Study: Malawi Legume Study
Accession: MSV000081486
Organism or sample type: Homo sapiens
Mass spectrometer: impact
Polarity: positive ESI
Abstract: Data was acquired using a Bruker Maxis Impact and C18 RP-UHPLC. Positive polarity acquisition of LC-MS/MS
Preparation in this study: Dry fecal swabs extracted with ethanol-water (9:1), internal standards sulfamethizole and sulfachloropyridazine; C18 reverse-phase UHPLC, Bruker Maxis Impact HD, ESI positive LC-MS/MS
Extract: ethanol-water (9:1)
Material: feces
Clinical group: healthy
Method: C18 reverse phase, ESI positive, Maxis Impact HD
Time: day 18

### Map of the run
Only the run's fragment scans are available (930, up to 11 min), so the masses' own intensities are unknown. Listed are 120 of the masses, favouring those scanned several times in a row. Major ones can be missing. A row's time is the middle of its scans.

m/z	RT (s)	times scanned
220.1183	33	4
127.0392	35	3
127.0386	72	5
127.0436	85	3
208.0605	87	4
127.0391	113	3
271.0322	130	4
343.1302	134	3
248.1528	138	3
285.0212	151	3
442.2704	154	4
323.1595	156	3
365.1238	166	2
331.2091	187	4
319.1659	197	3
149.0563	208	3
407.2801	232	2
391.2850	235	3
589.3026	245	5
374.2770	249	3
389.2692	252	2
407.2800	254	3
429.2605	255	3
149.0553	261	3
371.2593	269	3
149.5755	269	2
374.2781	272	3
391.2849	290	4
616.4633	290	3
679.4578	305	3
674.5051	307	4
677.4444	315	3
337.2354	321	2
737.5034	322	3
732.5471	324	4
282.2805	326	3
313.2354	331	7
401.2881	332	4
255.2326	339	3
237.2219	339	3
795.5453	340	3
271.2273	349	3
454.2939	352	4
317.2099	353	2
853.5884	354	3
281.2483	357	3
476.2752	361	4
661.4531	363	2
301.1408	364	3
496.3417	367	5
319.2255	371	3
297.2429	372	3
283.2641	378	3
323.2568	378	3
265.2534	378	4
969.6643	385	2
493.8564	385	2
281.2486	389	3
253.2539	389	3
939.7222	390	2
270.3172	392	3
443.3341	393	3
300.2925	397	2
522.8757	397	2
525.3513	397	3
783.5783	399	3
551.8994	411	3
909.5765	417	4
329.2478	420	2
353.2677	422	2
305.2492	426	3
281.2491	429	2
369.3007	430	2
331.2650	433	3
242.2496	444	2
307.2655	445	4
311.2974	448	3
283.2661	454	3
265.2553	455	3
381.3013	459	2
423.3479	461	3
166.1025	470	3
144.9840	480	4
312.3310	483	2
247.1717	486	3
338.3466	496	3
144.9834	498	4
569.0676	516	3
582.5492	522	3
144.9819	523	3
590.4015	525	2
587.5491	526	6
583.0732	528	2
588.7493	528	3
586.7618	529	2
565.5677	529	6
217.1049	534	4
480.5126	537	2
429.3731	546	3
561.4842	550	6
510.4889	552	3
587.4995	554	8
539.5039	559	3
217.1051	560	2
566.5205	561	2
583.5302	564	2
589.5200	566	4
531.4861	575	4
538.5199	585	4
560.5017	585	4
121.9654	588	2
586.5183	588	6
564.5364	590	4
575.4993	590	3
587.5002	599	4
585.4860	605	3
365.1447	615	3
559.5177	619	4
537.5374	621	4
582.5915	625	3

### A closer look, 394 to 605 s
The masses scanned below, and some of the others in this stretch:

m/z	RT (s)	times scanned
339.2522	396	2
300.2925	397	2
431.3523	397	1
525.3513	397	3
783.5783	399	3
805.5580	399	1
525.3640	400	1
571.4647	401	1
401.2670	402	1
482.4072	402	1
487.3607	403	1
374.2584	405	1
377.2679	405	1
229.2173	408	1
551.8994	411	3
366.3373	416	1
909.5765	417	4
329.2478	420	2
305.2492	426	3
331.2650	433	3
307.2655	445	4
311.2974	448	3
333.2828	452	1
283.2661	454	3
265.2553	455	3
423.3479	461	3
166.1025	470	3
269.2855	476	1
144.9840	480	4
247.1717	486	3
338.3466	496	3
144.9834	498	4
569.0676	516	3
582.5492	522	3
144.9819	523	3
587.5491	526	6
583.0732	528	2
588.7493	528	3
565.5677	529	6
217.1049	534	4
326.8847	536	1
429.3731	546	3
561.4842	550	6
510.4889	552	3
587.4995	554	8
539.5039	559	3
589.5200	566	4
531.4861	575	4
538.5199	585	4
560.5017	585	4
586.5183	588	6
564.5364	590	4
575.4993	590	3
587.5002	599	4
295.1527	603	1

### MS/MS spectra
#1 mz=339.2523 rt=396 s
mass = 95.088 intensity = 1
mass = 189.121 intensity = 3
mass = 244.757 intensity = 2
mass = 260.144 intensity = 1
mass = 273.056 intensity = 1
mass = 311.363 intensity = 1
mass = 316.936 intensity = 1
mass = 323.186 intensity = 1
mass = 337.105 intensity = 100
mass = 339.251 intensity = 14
Best ion formula, uncertain: C20H35O4+. A better scan would help confirm this. Some main peaks are unassigned, so the spectrum may be mixed.

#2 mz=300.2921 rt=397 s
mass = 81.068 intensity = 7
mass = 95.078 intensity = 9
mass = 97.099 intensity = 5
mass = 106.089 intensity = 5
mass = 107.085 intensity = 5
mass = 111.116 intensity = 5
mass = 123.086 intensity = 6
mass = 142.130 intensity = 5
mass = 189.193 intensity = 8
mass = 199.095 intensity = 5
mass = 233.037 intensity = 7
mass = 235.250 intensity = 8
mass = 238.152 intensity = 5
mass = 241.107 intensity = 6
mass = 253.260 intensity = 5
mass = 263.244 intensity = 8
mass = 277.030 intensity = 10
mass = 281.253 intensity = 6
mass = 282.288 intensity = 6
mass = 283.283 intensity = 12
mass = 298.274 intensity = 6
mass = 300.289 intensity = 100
The ion is C18H38NO2+. A better scan would help confirm this.

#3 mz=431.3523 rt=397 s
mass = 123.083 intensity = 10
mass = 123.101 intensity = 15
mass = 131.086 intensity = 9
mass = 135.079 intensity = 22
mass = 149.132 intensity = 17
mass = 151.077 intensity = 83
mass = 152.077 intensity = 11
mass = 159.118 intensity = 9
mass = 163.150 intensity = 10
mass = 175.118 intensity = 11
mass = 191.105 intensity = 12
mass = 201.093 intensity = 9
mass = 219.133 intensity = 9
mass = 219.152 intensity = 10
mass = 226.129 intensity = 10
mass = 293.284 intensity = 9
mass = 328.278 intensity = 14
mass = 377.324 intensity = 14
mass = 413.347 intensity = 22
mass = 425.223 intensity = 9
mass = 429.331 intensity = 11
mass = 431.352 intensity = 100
The ion is C28H47O3+.

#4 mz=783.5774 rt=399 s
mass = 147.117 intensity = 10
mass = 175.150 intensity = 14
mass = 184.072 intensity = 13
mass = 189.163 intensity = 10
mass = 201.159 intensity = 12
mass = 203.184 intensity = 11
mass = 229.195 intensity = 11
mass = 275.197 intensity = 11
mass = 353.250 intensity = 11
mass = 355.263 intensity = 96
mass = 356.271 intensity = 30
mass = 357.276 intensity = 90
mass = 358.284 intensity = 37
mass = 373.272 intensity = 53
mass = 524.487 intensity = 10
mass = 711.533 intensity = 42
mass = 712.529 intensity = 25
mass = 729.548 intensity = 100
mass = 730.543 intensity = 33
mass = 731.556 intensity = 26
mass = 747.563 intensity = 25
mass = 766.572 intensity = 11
Best ion formula, uncertain: C48H79O8+.
Peak assignments: 147.117 C11H15+ | 189.163 C14H21+ | 229.195 C17H25+ | 353.250 C24H33O2+ | 355.263 C24H35O2+ | 357.276 C24H37O2+ | 373.272 C24H37O3+ | 711.533 C48H71O4+ | 729.548 C48H73O5+ (loss of 3 H2O)

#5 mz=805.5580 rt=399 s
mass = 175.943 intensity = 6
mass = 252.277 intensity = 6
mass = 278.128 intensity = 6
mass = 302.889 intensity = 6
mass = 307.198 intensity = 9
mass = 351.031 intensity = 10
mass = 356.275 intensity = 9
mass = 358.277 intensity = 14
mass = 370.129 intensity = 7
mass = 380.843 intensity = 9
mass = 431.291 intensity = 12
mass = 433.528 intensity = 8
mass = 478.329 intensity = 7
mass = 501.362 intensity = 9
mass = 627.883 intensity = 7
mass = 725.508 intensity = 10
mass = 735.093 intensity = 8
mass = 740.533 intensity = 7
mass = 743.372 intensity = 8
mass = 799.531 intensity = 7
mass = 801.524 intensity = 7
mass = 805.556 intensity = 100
Best ion formula, uncertain: C48H78NaO8+. This ion alone may not settle the call.

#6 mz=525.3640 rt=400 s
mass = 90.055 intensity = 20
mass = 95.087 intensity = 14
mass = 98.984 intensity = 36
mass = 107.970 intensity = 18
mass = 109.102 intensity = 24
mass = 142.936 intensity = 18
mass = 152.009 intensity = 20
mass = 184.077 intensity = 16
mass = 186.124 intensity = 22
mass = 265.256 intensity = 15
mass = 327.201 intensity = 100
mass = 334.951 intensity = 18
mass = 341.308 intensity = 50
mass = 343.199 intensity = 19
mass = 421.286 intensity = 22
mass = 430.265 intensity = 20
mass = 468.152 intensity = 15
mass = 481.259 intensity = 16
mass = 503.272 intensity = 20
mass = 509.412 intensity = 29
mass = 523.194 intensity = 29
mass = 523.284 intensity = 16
Small ions: 109.102 C8H13+, 95.087 C7H11+, 90.055 C3H8NO2+.

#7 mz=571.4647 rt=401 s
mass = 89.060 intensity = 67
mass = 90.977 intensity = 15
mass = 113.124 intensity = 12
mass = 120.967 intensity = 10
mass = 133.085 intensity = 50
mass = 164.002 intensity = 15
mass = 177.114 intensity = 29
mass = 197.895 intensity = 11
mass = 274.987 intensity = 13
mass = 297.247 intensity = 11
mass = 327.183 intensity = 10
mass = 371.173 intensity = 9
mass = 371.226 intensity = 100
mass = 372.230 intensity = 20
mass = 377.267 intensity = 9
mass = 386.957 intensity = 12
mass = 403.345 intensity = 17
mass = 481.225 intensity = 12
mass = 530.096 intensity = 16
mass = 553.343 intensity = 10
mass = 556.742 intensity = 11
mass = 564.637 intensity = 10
Small ions: 89.060 C4H9O2+. Possible markers: 89.060 (polyethylene glycol unit).

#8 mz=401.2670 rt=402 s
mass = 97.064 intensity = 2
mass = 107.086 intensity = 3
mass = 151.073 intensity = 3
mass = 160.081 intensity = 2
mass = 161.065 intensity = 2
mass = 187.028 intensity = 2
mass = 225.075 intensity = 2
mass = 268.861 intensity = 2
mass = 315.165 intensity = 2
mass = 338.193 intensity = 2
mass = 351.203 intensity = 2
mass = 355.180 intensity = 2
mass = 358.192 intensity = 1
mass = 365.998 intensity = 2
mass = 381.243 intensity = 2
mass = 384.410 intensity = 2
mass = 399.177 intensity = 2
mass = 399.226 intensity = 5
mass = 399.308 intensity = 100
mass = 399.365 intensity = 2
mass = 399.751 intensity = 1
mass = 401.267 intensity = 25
The ion is C23H38NaO4+. This ion alone may not settle the call. Some main peaks are unassigned, so the spectrum may be mixed.

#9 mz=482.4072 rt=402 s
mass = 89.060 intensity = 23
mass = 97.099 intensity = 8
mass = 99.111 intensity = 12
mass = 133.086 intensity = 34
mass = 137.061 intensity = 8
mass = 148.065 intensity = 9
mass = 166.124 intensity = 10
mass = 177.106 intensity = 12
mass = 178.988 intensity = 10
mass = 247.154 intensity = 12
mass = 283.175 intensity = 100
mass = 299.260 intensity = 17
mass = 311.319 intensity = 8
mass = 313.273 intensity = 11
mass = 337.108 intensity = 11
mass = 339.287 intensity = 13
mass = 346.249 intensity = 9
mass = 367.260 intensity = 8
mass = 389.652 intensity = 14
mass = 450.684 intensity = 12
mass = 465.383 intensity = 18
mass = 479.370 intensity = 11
Best ion formula, uncertain: C25H56NO7+. The call may need more than this one scan.
Peak assignments: 137.061 C8H9O2+ | 247.154 C12H23O5+ | 283.175 C12H27O7+
Ranked candidates for C25H52O7 [M+NH4]+: CCCCCCCCCCCCCOCCOCCOCCOCCOCCOCCO, p=0.14 | CCCCCCCCCCCC(C)OCCOCCOCCOCCOCCOCCO (in silico), p=0.05 | something else, p=0.81

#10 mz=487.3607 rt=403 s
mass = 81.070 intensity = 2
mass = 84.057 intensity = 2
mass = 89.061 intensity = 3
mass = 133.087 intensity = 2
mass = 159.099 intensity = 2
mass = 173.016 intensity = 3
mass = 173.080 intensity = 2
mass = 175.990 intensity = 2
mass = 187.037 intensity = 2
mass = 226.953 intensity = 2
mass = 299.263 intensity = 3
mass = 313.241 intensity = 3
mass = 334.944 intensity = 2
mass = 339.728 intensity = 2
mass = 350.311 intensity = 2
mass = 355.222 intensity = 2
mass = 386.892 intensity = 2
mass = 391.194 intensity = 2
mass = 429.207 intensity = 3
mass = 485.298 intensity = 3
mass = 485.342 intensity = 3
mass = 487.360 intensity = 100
Best ion formula, uncertain: C25H52NaO7+. This ion alone may not settle the call.

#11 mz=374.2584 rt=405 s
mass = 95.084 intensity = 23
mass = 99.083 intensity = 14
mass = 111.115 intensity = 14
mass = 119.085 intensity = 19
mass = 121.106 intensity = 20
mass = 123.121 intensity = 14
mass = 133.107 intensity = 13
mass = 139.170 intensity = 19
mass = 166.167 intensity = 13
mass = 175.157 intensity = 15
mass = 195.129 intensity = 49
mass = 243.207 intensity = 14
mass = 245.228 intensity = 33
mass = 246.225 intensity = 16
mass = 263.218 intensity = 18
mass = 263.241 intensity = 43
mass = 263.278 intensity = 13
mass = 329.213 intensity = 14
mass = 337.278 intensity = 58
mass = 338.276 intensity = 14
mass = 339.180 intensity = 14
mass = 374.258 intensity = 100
Not annotated.

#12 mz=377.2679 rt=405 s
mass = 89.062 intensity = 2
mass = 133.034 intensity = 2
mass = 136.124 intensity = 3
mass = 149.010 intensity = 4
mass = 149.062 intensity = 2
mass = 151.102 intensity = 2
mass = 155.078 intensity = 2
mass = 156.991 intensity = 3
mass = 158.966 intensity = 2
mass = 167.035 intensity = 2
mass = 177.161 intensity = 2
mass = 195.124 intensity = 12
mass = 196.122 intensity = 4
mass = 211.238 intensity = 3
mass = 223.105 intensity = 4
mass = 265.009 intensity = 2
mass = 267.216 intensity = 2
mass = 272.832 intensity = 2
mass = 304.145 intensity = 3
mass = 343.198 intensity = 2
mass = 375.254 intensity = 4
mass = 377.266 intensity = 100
Best ion formula, uncertain: C21H38NaO4+. A better scan would help confirm this.

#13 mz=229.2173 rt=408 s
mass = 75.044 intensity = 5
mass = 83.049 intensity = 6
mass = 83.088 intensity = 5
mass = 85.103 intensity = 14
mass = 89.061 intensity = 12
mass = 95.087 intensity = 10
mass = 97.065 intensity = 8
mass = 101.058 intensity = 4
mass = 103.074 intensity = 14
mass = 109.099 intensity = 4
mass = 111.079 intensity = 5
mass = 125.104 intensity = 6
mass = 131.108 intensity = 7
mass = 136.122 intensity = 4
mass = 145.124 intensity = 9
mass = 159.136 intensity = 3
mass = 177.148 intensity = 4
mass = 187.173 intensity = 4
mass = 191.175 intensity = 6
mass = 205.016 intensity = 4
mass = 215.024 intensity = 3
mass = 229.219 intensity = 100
Small ions: 131.108 C7H15O2+, 89.061 C4H9O2+, 75.044 C3H7O2+. Possible markers: 89.061 (polyethylene glycol unit).

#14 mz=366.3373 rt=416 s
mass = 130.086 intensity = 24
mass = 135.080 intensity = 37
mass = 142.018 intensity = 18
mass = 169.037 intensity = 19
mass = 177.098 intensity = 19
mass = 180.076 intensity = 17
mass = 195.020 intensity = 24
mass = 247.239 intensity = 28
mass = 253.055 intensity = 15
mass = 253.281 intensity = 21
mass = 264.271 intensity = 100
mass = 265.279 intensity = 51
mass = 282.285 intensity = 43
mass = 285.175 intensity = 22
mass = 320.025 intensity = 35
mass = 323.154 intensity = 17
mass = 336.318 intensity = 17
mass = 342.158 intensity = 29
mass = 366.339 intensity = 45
Best ion formula, uncertain: C23H44NO2+.

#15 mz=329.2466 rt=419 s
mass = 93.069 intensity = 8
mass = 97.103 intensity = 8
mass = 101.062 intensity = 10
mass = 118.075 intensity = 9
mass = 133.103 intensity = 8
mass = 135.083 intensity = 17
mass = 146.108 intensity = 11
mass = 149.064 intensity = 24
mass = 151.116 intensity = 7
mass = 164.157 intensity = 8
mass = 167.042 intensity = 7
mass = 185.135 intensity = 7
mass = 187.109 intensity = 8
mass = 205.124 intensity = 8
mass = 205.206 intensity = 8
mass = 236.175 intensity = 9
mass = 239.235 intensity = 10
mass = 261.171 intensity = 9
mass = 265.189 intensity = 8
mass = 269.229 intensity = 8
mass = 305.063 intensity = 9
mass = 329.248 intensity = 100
The ion is C22H33O2+. A better scan would help confirm this.

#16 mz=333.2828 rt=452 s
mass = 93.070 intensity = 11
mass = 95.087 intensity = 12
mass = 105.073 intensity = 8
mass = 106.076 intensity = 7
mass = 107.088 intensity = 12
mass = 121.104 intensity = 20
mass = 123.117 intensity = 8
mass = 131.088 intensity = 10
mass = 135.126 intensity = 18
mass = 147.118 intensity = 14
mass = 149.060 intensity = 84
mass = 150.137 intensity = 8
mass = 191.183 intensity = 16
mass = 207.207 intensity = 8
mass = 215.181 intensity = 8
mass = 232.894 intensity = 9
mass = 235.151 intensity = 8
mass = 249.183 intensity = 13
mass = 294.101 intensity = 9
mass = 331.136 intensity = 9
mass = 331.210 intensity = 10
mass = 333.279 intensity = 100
Small ions: 123.117 C9H15+, 95.087 C7H11+, 93.070 C7H9+.

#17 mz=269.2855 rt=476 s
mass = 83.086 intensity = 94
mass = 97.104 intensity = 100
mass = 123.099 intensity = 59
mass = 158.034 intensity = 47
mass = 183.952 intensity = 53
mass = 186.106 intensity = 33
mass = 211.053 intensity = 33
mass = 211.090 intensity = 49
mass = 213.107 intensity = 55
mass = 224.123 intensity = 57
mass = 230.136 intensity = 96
Best ion formula, uncertain: C18H37O+. A better scan would help confirm this. Some main peaks are unassigned, so the spectrum may be mixed.

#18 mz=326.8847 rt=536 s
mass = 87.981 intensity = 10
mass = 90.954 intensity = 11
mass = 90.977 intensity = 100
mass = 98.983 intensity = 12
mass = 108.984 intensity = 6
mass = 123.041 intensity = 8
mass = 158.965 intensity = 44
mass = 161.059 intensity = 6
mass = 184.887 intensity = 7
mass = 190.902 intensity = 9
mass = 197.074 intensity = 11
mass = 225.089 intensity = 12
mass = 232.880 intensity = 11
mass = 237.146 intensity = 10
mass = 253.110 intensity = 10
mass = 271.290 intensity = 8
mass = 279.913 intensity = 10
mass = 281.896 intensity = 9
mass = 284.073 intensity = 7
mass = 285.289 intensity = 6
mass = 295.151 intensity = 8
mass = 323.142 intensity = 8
Reads as inorganic or metal-containing ion. A better scan would help confirm this.

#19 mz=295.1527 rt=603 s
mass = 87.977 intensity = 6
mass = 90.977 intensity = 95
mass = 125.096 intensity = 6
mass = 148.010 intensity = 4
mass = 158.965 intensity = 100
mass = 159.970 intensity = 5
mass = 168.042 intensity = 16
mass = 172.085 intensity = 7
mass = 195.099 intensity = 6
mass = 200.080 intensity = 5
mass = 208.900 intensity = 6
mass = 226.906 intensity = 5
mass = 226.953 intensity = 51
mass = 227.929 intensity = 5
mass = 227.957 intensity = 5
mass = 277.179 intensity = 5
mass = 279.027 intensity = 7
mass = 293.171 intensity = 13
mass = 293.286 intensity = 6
Reads as inorganic or metal-containing ion.

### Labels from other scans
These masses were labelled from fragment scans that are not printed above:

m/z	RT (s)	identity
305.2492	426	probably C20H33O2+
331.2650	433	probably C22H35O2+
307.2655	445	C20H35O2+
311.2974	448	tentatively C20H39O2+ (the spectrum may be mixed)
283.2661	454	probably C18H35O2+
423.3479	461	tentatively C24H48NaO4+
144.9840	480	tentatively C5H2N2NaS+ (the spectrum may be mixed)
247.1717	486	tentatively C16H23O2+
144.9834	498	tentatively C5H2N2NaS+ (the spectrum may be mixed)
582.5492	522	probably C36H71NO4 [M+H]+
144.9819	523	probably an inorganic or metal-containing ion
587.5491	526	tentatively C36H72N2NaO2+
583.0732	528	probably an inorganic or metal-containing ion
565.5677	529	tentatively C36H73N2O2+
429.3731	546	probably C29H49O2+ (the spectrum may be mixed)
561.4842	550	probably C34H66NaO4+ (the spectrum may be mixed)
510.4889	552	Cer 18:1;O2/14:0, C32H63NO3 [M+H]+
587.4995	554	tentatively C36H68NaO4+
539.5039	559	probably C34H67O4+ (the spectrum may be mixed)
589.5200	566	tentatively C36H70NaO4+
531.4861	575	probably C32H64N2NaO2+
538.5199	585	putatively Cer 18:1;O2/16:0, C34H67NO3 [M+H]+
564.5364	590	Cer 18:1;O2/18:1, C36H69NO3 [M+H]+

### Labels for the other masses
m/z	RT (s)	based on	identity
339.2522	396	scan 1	tentatively C20H35O4+ (the spectrum may be mixed)
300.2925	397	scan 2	probably C18H38NO2+
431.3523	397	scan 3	probably C28H47O3+
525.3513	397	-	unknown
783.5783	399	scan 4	tentatively C48H79O8+
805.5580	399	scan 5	tentatively C48H78NaO8+
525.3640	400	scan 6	unknown
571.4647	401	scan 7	unknown
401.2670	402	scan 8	probably C23H38NaO4+ (the spectrum may be mixed)
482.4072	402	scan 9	tentatively C25H56NO7+
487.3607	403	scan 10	tentatively C25H52NaO7+
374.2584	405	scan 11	unknown
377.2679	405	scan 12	tentatively C21H38NaO4+
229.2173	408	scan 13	unknown
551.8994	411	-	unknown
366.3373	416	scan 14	tentatively C23H44NO2+
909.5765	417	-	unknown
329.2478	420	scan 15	probably C22H33O2+
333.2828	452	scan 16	unknown
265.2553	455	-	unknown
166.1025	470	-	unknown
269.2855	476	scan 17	tentatively C18H37O+ (the spectrum may be mixed)
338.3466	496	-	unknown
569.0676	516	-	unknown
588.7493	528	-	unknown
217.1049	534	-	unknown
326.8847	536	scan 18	probably an inorganic or metal-containing ion
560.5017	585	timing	probably [M+Na]+ of the molecule that gives 538.5199 (putatively Cer 18:1;O2/16:0)
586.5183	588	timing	probably [M+Na]+ of the molecule that gives 564.5364 (Cer 18:1;O2/18:1)
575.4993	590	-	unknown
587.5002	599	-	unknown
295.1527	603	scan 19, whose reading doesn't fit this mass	unknown

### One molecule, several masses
- At 585 s, 2 masses probably come from one molecule, putatively Cer 18:1;O2/16:0 (C34H67NO3): 538.5199 [M+H]+ and 560.5017 [M+Na]+.
- At 590 s, 2 masses probably come from one molecule, Cer 18:1;O2/18:1 (C36H69NO3): 564.5364 [M+H]+ and 586.5183 [M+Na]+.